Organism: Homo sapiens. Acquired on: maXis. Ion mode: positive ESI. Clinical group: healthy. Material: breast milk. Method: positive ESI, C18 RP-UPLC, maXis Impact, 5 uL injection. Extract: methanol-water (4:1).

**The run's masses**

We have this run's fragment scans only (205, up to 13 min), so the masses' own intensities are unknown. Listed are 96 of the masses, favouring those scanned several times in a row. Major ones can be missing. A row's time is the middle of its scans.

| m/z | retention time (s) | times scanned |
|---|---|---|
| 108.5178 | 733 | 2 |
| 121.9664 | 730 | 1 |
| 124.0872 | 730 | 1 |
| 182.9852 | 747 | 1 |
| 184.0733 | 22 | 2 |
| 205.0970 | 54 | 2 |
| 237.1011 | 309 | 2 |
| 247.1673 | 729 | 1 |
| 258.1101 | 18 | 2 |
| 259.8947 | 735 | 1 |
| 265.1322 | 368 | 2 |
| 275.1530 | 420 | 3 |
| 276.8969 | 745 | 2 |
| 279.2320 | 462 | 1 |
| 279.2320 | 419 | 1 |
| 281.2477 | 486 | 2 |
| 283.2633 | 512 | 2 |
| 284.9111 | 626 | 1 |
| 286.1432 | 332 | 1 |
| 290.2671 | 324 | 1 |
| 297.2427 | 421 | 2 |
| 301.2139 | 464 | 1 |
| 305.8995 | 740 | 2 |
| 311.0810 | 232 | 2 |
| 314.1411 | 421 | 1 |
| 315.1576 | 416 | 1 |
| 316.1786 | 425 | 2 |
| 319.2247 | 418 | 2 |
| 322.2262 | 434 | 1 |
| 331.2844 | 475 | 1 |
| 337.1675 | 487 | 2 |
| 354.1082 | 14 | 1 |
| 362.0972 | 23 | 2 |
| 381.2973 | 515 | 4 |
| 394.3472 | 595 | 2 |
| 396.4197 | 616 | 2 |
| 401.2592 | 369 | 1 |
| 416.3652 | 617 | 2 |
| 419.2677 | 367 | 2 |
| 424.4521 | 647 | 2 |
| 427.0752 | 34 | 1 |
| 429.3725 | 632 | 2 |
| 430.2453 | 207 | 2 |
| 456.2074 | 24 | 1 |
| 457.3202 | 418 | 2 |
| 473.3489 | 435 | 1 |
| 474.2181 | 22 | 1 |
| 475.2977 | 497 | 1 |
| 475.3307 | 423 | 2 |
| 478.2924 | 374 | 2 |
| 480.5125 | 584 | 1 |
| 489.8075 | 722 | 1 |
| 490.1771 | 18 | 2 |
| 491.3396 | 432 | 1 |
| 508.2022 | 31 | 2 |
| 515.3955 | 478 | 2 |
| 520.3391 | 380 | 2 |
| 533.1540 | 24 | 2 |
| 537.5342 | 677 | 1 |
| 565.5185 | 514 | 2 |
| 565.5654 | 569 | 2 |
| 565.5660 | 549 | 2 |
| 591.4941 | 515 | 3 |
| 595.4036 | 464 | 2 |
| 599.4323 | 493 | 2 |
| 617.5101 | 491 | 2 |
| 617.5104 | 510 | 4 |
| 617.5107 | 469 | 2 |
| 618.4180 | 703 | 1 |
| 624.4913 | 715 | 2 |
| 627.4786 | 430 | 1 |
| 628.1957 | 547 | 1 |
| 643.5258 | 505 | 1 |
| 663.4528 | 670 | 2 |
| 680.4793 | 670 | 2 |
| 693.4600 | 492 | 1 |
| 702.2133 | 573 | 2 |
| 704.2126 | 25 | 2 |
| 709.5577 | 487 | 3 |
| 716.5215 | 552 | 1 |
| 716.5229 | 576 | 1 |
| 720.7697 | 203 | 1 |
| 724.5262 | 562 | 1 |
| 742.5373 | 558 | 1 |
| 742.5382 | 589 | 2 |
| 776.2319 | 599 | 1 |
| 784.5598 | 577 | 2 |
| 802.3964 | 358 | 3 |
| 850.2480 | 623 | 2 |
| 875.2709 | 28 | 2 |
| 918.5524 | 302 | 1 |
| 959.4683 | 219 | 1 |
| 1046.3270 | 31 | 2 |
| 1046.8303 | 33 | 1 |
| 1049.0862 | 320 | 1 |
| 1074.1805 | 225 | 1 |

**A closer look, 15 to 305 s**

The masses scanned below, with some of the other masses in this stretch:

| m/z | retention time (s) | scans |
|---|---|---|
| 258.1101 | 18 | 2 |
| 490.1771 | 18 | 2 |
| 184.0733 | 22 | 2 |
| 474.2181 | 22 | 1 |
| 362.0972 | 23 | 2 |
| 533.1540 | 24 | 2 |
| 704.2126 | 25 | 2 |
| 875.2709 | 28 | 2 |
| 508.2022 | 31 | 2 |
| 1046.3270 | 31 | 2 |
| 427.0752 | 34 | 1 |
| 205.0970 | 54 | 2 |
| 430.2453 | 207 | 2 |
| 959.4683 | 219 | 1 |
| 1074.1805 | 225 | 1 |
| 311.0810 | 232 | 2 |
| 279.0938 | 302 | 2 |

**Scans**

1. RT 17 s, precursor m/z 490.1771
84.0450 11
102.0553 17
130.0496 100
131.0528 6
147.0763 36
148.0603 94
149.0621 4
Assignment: Likely magnesium adduct ion: MgC17H30N4O11+.

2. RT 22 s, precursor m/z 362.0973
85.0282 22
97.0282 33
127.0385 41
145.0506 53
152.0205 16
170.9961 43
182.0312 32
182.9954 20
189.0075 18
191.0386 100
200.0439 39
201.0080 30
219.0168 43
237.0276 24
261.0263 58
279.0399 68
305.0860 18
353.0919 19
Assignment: Losses from the precursor: C6H10O5 to 200.0439. By mass alone: 85.0282 C4H5O2+.

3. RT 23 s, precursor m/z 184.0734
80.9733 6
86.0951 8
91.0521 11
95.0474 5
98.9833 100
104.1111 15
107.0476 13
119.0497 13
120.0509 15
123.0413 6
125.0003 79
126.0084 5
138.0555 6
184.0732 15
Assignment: Composition C5H15NO4P+; not identified further. This scan alone may not settle the call.
Peak assignments:
- m/z 80.9733 H2O3P+ loss of C5H13NO
- m/z 98.9833 H4O4P+ loss of C5H11N
- m/z 125.0003 C2H6O4P+ loss of C3H9N
- m/z 184.0732 C5H15NO4P+ precursor

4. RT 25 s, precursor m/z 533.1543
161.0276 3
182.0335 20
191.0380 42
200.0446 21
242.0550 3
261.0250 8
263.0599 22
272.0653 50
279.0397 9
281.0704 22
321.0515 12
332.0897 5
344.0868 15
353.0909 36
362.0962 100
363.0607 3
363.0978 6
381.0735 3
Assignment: Tentative formulas, best first: C19H35O13P2+, score 0.11. Losses from the precursor: C6H12O6 to 353.0909.

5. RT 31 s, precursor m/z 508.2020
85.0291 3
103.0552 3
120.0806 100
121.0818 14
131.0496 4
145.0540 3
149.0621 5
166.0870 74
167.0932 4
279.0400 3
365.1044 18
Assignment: By mass alone: 166.0870 C9H12NO2+, 120.0806 C8H10N+.

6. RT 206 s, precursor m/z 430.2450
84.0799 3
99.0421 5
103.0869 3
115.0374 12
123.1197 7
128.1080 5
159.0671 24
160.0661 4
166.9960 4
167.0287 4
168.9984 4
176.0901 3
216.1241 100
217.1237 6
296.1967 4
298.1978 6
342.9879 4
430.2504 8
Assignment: Ion formula probably C21H36NO8+. This scan alone may not settle the call.
Peak assignments:
- m/z 159.0671 C10H9NO+•
- m/z 216.1241 C10H18NO4+

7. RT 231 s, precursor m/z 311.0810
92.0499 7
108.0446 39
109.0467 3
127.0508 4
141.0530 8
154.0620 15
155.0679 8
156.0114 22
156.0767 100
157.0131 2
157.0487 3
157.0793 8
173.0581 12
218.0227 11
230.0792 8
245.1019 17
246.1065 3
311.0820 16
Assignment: [M+H]+ of C12H14N4O4S, probably Sulfadimethoxine, COc1cc(NS(=O)(=O)c2ccc(N)cc2)nc(OC)n1.
Ranked candidates for C12H14N4O4S [M+H]+:
- Sulfadimethoxine, COc1cc(NS(=O)(=O)c2ccc(N)cc2)nc(OC)n1, p=78%
- sulphamoprine, COc1cc(OC)nc(NS(=O)(=O)c2ccc(N)cc2)n1, p=9%
- Sulfadoxine, COc1ncnc(NS(=O)(=O)c2ccc(N)cc2)c1OC, p=5%
- none of these, p=8%
Peak assignments:
- m/z 92.0499 C6H6N+
- m/z 108.0446 C6H6NO+
- m/z 154.0620 C6H8N3O2+ loss of C6H7NO2S
- m/z 156.0114 C6H6NO2S+ loss of C6H9N3O2
- m/z 156.0767 C6H10N3O2+ loss of C6H5NO2S
- m/z 173.0581 C9H7N3O+•
- m/z 218.0227 C6H8N3O4S+ loss of C6H7N
- m/z 311.0820 C12H15N4O4S+ precursor

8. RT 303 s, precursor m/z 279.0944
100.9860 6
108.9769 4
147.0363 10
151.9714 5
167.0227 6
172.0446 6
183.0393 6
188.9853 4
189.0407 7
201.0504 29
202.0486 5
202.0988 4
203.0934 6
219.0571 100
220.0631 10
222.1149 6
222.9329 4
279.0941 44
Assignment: Ion formula probably C18H16OP+. Some main peaks are unassigned, so the spectrum may be mixed.

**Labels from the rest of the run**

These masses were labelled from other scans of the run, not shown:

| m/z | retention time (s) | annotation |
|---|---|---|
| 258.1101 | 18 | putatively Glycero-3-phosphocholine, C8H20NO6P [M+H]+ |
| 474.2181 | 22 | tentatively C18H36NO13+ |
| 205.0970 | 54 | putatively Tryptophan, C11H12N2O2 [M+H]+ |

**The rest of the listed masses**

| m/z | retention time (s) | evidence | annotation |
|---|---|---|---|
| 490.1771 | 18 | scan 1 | probably a magnesium adduct ion |
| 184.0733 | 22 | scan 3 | probably C5H15NO4P+ |
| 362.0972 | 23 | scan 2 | unknown |
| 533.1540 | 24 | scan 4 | unknown |
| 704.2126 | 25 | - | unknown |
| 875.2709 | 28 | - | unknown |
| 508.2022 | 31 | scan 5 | unknown |
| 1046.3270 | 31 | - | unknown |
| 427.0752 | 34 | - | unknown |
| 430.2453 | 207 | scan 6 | tentatively C21H36NO8+ |
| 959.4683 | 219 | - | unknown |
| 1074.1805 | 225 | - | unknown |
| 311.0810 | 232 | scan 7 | likely Sulfadimethoxine, C12H14N4O4S [M+H]+, often an added standard |
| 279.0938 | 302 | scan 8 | tentatively C18H16OP+ (the spectrum may be mixed) |